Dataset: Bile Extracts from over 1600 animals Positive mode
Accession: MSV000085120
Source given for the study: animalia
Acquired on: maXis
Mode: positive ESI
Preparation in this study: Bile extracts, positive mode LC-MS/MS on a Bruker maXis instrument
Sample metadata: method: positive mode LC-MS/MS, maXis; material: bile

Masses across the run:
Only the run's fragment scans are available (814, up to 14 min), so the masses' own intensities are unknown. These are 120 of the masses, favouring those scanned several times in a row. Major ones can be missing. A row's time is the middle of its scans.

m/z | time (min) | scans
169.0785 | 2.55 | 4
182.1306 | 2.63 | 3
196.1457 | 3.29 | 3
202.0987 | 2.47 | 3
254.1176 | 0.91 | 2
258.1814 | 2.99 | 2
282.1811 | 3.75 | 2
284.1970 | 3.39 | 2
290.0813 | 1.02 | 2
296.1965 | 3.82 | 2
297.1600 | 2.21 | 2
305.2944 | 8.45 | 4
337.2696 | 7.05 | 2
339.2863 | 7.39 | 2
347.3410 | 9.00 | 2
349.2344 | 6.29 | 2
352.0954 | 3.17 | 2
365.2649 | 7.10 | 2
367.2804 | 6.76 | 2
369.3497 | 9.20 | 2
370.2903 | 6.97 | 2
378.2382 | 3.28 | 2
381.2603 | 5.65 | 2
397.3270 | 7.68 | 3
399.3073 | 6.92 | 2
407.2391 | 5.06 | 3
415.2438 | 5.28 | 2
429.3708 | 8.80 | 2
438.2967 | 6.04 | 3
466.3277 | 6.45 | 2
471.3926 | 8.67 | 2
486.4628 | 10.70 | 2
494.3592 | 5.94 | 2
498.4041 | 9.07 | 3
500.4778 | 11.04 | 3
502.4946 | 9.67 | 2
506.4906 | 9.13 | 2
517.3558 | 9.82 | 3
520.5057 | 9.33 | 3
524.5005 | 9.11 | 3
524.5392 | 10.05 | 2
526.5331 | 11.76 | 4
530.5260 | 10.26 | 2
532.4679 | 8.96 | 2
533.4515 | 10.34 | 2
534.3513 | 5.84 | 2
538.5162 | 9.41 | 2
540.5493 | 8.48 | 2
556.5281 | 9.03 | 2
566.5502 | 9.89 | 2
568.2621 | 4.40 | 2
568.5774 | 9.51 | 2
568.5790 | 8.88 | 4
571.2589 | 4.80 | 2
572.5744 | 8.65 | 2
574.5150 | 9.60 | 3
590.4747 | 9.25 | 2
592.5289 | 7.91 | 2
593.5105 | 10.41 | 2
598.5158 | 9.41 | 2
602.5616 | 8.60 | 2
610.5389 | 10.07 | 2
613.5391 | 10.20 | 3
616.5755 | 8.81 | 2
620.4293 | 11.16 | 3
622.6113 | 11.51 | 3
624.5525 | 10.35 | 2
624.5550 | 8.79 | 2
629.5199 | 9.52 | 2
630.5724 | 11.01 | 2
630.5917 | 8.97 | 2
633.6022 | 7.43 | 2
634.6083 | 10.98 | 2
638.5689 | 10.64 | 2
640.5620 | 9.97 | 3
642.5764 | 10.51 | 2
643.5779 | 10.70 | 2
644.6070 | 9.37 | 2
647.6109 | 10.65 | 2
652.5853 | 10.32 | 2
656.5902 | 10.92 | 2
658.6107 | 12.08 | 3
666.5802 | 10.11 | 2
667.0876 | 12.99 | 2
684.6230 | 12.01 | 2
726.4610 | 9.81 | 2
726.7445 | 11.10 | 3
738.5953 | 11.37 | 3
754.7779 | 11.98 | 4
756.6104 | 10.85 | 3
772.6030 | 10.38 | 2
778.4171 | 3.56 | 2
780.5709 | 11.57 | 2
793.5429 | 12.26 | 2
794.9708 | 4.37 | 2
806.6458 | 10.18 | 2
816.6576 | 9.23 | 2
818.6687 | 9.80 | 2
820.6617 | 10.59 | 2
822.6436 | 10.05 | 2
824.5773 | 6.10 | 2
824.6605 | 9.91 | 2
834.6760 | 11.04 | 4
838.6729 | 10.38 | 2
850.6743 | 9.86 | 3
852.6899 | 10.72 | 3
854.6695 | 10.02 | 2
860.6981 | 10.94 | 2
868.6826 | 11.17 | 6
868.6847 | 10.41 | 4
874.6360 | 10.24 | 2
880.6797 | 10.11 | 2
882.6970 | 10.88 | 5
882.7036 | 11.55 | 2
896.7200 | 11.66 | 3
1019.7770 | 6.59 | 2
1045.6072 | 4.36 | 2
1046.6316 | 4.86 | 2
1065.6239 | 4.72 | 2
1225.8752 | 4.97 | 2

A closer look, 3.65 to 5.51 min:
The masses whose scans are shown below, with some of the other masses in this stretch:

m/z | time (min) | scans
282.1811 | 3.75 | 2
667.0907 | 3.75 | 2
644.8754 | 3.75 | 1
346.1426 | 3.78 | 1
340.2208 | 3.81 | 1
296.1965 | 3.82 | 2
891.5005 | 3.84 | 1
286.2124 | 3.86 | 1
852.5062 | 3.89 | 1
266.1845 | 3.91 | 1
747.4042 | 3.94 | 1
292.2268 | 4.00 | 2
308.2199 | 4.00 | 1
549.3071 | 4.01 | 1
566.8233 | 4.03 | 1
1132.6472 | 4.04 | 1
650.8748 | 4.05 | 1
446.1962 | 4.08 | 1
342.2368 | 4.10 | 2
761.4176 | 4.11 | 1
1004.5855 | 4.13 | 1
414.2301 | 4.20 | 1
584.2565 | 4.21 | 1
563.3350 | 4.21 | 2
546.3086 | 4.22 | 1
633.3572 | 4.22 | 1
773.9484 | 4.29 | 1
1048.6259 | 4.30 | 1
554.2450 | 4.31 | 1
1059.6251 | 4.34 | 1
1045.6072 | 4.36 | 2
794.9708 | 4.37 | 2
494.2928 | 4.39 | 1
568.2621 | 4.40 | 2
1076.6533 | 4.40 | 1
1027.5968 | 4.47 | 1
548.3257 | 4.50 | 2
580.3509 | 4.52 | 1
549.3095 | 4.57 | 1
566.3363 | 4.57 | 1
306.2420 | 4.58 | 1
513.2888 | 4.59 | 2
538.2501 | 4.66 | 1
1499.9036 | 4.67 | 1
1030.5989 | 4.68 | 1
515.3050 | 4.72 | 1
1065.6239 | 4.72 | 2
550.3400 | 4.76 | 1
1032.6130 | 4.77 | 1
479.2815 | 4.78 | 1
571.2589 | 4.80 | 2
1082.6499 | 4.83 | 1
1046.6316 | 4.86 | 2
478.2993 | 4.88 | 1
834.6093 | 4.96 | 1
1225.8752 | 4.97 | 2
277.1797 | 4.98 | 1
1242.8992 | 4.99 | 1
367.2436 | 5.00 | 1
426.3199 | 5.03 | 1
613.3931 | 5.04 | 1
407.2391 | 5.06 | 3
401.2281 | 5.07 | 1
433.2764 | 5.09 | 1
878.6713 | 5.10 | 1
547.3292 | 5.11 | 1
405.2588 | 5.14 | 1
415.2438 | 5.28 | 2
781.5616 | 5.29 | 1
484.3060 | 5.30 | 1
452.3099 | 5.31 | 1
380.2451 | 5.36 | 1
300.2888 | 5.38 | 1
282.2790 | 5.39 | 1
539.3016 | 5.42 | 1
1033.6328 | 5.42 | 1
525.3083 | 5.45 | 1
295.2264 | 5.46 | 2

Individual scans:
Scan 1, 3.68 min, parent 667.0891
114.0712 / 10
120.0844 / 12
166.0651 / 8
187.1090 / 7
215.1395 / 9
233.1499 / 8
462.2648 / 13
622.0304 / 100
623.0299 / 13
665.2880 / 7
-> The ion is C30H28NaO12S2+. This ion alone may not settle the call. Much of the strong signal is not assigned to this ion.

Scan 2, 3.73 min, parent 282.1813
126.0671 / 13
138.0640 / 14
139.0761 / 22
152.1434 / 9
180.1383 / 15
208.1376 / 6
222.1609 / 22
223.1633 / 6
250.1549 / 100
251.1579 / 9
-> C14H24N3O3+; most likely C14H23N3O3 as [M+H]+. No structure assigned.
Fragment ions: 126.0671 C5H8N3O+; 139.0761 C8H11O2+; 152.1434 C10H18N+; 180.1383 C11H18NO+; 222.1609 C12H20N3O+ loss of C2H4O2; 250.1549 C13H20N3O2+ loss of CH4O

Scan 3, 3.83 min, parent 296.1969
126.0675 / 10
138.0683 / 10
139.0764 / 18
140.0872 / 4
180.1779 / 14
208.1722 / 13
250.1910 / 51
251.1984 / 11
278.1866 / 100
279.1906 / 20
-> C15H26N3O3+; most likely C15H25N3O3 as [M+H]+. No structure assigned.
Fragment ions: 139.0764 C8H11O2+; 208.1722 C13H22NO+ loss of C2H4N2O2; 250.1910 C14H24N3O+ loss of CH2O2; 278.1866 C15H24N3O2+ loss of H2O

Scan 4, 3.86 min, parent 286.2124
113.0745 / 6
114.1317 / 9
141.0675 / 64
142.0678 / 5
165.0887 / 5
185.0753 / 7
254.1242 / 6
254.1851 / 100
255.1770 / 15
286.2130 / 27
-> Ranked ion formulas (unconfirmed): C14H28N3O3+, score 0.15. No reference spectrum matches.

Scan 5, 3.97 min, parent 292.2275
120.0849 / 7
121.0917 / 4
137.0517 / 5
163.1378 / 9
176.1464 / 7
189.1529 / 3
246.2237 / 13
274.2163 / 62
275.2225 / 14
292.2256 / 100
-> C18H30NO2+; most likely C18H29NO2 as [M+H]+. No structure assigned. A better scan would help confirm this.
Fragment ions: 246.2237 C17H28N+ loss of CH2O2; 274.2163 C18H28NO+ loss of H2O; 292.2256 precursor

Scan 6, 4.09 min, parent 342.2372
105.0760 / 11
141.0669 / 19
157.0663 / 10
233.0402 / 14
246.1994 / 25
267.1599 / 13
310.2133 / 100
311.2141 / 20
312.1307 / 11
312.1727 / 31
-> Losses from the precursor: CH4O to 310.2133. No formula scored well. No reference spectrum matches.

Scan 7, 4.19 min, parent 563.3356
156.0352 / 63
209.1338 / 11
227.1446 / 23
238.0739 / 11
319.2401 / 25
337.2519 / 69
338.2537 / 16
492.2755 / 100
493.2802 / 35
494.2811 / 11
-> [M+NH4]+ of C27H47NO8S; best candidate, uncertain: CC(CCC(=O)NC(CO)CS(=O)(=O)O)C1CCC2C3C(O)CC4CC(O)CCC4(C)C3CC(O)C12C.
Possible structures for C27H47NO8S [M+NH4]+ (probability): 0.51 CC(CCC(=O)NC(CO)CS(=O)(=O)O)C1CCC2C3C(O)CC4CC(O)CCC4(C)C3CC(O)C12C; 0.06 CC(CCC(=O)NCC(O)CS(=O)(=O)O)C1CCC2C3C(O)CC4CC(O)CCC4(C)C3CC(O)C12C (in silico); 0.43 none of these
Fragment ions: 492.2755 C27H42NO5S+

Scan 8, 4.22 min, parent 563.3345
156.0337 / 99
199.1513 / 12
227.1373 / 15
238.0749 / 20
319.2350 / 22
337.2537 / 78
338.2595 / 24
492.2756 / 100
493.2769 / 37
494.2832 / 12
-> C27H51N2O8S+; most likely C27H47NO8S as [M+NH4]+. No structure assigned. A better scan would help confirm this.
Possible structures for C27H47NO8S [M+NH4]+ (probability): 0.48 CC(CCC(=O)NC(CO)CS(=O)(=O)O)C1CCC2C3C(O)CC4CC(O)CCC4(C)C3CC(O)C12C; 0.05 CC(CCC(=O)NCC(O)CS(=O)(=O)O)C1CCC2C3C(O)CC4CC(O)CCC4(C)C3CC(O)C12C (in silico); 0.47 none of these
Fragment ions: 156.0337 C3H10NO4S+; 199.1513 C12H23S+; 227.1373 C11H19N2O3+; 238.0749 C8H16NO5S+; 492.2756 C27H42NO5S+

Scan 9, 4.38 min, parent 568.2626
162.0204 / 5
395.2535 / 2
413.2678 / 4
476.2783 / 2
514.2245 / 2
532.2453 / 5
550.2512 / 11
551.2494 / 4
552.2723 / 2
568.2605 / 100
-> Losses from the precursor: H2O to 550.2512, 2 H2O to 532.2453. Ranked ion formulas (unconfirmed): C28H43NO9P+, score 0.16. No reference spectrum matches.

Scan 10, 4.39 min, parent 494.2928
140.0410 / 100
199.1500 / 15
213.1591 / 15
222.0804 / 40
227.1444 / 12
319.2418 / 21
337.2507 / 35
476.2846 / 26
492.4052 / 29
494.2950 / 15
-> The ion is C27H44NO5S+.
Fragment ions: 222.0804 C8H16NO4S+; 319.2418 C24H31+; 337.2507 C24H33O+; 476.2846 C27H42NO4S+ loss of H2O; 494.2950 precursor

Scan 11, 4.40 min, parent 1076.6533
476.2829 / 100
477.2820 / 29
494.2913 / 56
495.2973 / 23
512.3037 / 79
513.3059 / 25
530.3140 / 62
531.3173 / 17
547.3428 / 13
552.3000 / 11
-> C54H98N3O14S2+; most likely C27H47NO7S as [2M+NH4]+. No structure assigned. This ion alone may not settle the call.

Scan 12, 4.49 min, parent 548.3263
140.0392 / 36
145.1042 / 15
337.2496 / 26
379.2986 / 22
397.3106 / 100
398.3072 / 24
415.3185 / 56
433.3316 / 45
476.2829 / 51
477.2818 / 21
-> Best ion formula, uncertain: C27H50NO8S+.
Fragment ions: 140.0392 C3H10NO3S+; 145.1042 C8H17S+; 337.2496 C24H33O+; 397.3106 C24H45O2S+; 433.3316 C24H49O4S+; 476.2829 C27H42NO4S+

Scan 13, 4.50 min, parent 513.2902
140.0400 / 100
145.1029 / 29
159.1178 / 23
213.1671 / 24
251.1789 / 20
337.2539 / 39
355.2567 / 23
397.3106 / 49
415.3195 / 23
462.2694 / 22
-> Best ion formula, uncertain: C27H45O7S+. A better scan would help confirm this.
Fragment ions: 145.1029 C11H13+; 159.1178 C12H15+; 213.1671 C13H25S+; 251.1789 C19H23+; 397.3106 C24H45O2S+; 415.3195 C27H43O3+ loss of H2O4S

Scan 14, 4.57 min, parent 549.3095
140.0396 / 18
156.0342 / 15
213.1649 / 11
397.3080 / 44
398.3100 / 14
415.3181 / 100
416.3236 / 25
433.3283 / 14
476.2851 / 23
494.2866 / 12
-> The ion is C27H49O9S+. A better scan would help confirm this. Much of the strong signal is not assigned to this ion.

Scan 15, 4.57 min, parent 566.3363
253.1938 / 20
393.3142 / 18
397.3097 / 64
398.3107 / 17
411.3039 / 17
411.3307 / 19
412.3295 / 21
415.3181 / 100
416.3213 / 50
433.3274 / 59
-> The ion is C27H52NO9S+.
Fragment ions: 253.1938 C19H25+; 397.3097 C24H45O2S+; 411.3307 C25H47O2S+

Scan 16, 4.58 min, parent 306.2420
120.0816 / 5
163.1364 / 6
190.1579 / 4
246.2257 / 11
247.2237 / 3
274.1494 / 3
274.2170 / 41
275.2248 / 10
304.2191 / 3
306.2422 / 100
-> Best ion formula, uncertain: C19H32NO2+.
Fragment ions: 120.0816 C8H10N+; 190.1579 C13H20N+; 274.2170 C18H28NO+ loss of CH4O; 306.2422 precursor

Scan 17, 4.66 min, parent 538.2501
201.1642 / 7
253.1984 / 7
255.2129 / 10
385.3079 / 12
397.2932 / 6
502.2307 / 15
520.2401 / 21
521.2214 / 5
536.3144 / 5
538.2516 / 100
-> Losses from the precursor: H2O to 520.2401, 2 H2O to 502.2307. No formula scored well. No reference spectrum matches.

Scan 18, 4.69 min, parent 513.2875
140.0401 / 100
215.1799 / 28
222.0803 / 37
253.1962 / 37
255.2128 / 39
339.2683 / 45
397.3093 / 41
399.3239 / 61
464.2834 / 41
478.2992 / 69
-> Best ion formula, uncertain: C27H45O7S+. A better scan would help confirm this.

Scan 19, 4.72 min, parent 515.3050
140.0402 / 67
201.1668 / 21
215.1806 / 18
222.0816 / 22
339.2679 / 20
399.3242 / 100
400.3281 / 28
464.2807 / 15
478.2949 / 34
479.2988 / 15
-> Best ion formula, uncertain: C27H47O7S+. Much of the strong signal is not assigned to this ion.

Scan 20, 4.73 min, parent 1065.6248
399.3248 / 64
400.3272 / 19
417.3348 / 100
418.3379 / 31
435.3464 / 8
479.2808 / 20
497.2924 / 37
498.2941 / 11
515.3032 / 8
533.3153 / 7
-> The ion is C54H97O16S2+.
Possible structures for C27H48O8S [2M+H]+ (probability): 0.24 5b-Cyprinol sulfate, CC(CCCC(CO)COS(=O)(=O)O)C1CCC2C3C(O)CC4CC(O)CCC4(C)C3CC(O)C12C; 0.07 CC(CCCC(CO)COS(=O)(=O)O)C1CCC2C3C(O)CC4CC(O)CCC4(C)C3C(O)CC12C; 0.03 CC(CCCC(C)(O)COS(=O)(=O)O)C1CCC2C3C(O)CC4CC(O)CCC4(C)C3CC(O)C12C; 0.66 none of these
Fragment ions: 399.3248 C27H43O2+; 417.3348 C27H45O3+

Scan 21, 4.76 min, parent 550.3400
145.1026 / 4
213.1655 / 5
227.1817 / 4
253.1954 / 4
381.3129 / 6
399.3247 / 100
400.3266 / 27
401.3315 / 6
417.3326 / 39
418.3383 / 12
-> C27H52NO8S+; most likely C27H48O8S as [M+NH4]+. No structure assigned.

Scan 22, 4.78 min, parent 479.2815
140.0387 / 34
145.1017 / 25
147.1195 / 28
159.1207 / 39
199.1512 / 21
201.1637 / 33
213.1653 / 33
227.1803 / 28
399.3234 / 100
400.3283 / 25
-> Best ion formula, uncertain: C27H43O5S+.
Fragment ions: 145.1017 C11H13+; 147.1195 C8H19S+; 159.1207 C9H19S+; 199.1512 C12H23S+; 201.1637 C15H21+; 227.1803 C17H23+; 399.3234 C27H43O2+ loss of SO3

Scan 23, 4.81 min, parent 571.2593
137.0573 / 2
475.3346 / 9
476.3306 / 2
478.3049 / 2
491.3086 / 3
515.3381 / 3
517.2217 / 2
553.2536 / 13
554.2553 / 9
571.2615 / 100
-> Losses from the precursor: H2O to 553.2536, SO3 to 491.3086. No formula scored well. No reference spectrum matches.

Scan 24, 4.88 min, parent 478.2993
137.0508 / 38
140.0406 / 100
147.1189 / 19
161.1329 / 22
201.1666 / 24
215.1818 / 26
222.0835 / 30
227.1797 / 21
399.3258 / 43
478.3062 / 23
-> Best ion formula, uncertain: C27H44NO4S+.
Fragment ions: 147.1189 C8H19S+; 161.1329 C12H17+; 201.1666 C12H25S+; 227.1797 C17H23+; 399.3258 C27H43O2+ loss of HNO2S

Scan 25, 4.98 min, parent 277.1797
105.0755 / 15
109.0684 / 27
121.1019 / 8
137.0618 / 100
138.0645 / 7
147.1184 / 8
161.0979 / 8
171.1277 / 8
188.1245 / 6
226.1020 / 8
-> Best ion formula, uncertain: C17H25O3+. Much of the strong signal is not assigned to this ion.

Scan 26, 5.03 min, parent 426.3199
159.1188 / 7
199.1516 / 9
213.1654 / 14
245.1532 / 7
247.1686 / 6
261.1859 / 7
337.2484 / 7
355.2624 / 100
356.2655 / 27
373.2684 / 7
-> C24H44NO5+; most likely C24H40O5 as [M+NH4]+. No structure assigned. Class: Steroids and steroid derivatives. A better scan would help confirm this.
Possible structures for C24H40O5 [M+NH4]+ (probability): 0.25 Muricholic acid, CC(CCC(=O)O)C1CCC2C3C(O)C(O)C4CC(O)CCC4(C)C3CCC12C; 0.12 cholic acid, CC(CCC(=O)O)C1CCC2C3C(O)CC4CC(O)CCC4(C)C3CC(O)C12C; 0.04 CC(CCC(=O)O)C1CC(O)C2C3CCC4CC(O)CCC4(C)C3C(O)CC12C; 0.59 none of these
Fragment ions: 213.1654 C16H21+; 355.2624 C24H35O2+

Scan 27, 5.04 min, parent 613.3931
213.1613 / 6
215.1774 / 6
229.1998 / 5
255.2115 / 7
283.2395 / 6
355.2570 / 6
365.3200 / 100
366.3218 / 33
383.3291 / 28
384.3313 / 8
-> Best ion formula, uncertain: C33H57O10+. A better scan would help confirm this. Much of the strong signal is not assigned to this ion.

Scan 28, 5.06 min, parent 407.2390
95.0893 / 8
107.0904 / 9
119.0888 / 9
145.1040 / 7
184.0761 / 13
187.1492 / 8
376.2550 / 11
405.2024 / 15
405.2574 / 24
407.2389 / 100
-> No formula scored well. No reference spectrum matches.

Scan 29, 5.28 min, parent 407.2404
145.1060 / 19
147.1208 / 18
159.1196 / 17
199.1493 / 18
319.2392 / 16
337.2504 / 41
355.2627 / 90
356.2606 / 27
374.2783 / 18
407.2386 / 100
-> No formula scored well. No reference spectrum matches.

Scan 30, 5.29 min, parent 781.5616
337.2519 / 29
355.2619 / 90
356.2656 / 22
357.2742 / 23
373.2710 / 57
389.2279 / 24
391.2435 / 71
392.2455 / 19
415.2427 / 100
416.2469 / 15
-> Best ion formula, uncertain: C48H77O8+.
Fragment ions: 337.2519 C24H33O+; 355.2619 C24H35O2+; 373.2710 C24H37O3+; 389.2279 C30H29+; 391.2435 C30H31+; 415.2427 C32H31+

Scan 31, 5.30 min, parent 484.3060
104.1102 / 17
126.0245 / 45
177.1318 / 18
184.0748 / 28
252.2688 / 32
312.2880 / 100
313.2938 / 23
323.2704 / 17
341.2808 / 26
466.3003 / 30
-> [M+H]+ of C26H45NO5S; best candidate, uncertain: Taurolithocholic acid, CC(CCC(=O)NCCS(=O)(=O)O)C1CCC2C3CCC4CC(O)CCC4(C)C3CCC12C. Class: Steroids and steroid derivatives.
Possible structures for C26H45NO5S [M+H]+ (probability): 0.52 Taurolithocholic acid, CC(CCC(=O)NCCS(=O)(=O)O)C1CCC2C3CCC4CC(O)CCC4(C)C3CCC12C; 0.04 CC(CCC(=O)NCCS(=O)(=O)O)C1CCC2C3CCC4CC(O)CCC4(C)C3CC(C)C12; 0.44 none of these
Fragment ions: 177.1318 C9H21OS+; 184.0748 C12H10NO+; 252.2688 C17H34N+; 312.2880 C19H38NO2+; 323.2704 C24H35+; 341.2808 C24H37O+; 466.3003 C26H44NO4S+ loss of H2O

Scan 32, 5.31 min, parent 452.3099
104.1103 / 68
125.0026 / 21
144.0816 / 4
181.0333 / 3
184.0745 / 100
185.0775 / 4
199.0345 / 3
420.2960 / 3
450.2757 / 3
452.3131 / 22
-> Best ion formula, uncertain: C22H47NO6P+. A better scan would help confirm this.

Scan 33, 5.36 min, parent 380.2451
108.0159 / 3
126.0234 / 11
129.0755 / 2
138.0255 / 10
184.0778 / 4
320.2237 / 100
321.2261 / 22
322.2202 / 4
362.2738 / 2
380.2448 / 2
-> Best ion formula, uncertain: C21H34NO5+. A better scan would help confirm this.
Fragment ions: 320.2237 C19H30NO3+ loss of C2H4O2; 380.2448 precursor

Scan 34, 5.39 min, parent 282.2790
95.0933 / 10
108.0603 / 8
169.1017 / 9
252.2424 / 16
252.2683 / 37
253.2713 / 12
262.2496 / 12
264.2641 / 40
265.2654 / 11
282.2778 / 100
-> Best ion formula, uncertain: C18H36NO+.

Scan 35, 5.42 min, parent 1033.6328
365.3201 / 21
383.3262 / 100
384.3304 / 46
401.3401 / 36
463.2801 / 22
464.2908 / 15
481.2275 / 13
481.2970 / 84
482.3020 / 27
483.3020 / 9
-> Best ion formula, uncertain: C54H97O14S2+.
Fragment ions: 401.3401 C27H45O2+; 463.2801 C30H39O4+

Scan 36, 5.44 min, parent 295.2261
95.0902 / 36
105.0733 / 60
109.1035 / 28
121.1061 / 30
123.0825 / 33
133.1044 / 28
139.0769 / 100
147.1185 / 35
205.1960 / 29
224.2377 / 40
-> Best ion formula, uncertain: C18H31O3+.

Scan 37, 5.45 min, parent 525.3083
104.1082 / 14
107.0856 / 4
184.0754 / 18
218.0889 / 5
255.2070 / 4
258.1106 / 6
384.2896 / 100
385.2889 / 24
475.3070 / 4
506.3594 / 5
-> Losses from the precursor: C2H8NO4P to 384.2896. Low-mass fragments fit 104.1082 C5H14NO+. No formula scored well. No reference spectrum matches.

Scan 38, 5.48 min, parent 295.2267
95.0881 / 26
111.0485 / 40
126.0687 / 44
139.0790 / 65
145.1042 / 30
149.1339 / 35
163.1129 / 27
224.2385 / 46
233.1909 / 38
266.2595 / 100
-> Best ion formula, uncertain: C18H31O3+.

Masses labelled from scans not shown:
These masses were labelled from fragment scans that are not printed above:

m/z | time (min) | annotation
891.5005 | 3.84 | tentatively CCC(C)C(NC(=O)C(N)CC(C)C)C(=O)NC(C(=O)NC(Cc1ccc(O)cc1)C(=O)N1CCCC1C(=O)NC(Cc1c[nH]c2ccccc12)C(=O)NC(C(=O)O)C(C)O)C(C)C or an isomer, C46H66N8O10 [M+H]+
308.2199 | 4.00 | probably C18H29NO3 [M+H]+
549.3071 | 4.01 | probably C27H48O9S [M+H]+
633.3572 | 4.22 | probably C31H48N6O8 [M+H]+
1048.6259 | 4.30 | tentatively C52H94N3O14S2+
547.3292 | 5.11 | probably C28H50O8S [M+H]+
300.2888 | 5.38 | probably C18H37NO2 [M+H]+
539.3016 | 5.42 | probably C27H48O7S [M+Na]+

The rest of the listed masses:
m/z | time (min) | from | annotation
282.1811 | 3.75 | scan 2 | probably C14H23N3O3 [M+H]+
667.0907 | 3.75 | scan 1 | probably C30H28NaO12S2+ (the spectrum may be mixed)
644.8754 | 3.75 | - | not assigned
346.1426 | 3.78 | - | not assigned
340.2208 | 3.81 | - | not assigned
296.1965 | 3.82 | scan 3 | probably C15H25N3O3 [M+H]+
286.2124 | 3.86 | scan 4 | not assigned
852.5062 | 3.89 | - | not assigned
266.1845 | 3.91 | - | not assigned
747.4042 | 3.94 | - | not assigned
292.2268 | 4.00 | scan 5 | probably C18H29NO2 [M+H]+
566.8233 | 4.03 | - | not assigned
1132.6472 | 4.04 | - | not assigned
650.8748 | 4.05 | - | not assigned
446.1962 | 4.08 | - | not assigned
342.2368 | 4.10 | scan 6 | not assigned
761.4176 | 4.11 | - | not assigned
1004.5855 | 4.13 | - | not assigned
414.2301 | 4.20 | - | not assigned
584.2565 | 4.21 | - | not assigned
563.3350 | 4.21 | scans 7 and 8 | tentatively CC(CCC(=O)NC(CO)CS(=O)(=O)O)C1CCC2C3C(O)CC4CC(O)CCC4(C)C3CC(O)C12C, C27H47NO8S [M+NH4]+
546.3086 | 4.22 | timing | probably [M+H]+ of the molecule that gives 563.3350 (C27H47NO8S)
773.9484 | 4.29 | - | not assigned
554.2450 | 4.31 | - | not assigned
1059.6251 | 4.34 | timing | probably [2M+H]+ of the molecule that gives 1076.6533 (C27H47NO7S)
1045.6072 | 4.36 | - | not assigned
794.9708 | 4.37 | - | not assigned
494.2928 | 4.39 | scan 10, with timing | probably [M+H-2H2O]+ of the molecule that gives 1076.6533 (C27H47NO7S)
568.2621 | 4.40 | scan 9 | not assigned
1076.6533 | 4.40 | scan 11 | probably C27H47NO7S [2M+NH4]+
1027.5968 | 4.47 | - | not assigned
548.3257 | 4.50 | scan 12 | tentatively C27H50NO8S+
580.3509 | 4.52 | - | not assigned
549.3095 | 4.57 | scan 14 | probably C27H49O9S+ (the spectrum may be mixed)
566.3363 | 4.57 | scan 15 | C27H52NO9S+
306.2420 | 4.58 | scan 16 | tentatively C19H32NO2+
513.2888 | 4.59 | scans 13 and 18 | tentatively C27H45O7S+
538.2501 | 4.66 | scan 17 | not assigned
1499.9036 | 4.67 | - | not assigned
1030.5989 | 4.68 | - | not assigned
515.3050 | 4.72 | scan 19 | tentatively C27H47O7S+ (the spectrum may be mixed)
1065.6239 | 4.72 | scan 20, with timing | probably [2M+H]+ of the molecule that gives 550.3400 (C27H48O8S)
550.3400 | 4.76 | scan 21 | probably C27H48O8S [M+NH4]+
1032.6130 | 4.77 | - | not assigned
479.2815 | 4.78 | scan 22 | tentatively C27H43O5S+
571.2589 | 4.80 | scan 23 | not assigned
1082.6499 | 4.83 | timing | probably [2M+NH4]+ of the molecule that gives 550.3400 (C27H48O8S)
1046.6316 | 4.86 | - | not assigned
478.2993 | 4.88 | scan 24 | tentatively C27H44NO4S+
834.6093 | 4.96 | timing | probably [2M+NH4]+ of the molecule that gives 426.3199 (C24H40O5)
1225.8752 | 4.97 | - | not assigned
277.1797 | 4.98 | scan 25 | tentatively C17H25O3+ (the spectrum may be mixed)
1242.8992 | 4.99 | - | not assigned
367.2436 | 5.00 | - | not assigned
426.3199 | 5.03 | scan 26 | probably C24H40O5 [M+NH4]+
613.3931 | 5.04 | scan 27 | tentatively C33H57O10+ (the spectrum may be mixed)
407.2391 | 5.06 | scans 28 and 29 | not assigned
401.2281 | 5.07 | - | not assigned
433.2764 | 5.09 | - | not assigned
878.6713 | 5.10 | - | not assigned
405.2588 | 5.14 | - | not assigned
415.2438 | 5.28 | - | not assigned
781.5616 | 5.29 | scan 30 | tentatively C48H77O8+
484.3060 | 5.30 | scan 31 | tentatively Taurolithocholic acid, C26H45NO5S [M+H]+
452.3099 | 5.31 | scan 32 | tentatively C22H47NO6P+
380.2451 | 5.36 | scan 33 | tentatively C21H34NO5+
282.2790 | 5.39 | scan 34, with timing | probably [M+H-H2O]+ of the molecule that gives 300.2888 (C18H37NO2)
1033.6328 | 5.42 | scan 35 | tentatively C54H97O14S2+
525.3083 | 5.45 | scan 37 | not assigned
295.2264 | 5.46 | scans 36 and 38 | tentatively C18H31O3+

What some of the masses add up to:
- At 4.21 min, 2 masses probably come from one molecule, tentatively CC(CCC(=O)NC(CO)CS(=O)(=O)O)C1CCC2C3C(O)CC4CC(O)CCC4(C)C3CC(O)C12C (C27H47NO8S): 563.3350 [M+NH4]+ and 546.3086 [M+H]+.
- At 4.40 min, 3 masses probably come from one molecule, C27H47NO7S: 1076.6533 [2M+NH4]+, 494.2928 [M+H-2H2O]+ and 1059.6251 [2M+H]+.
- At 4.76 min, 3 masses probably come from one molecule, C27H48O8S: 550.3400 [M+NH4]+, 1065.6239 [2M+H]+ and 1082.6499 [2M+NH4]+.
- At 5.03 min, 2 masses probably come from one molecule, C24H40O5: 426.3199 [M+NH4]+ and 834.6093 [2M+NH4]+.
- At 5.38 min, 2 masses probably come from one molecule, C18H37NO2: 300.2888 [M+H]+ and 282.2790 [M+H-H2O]+.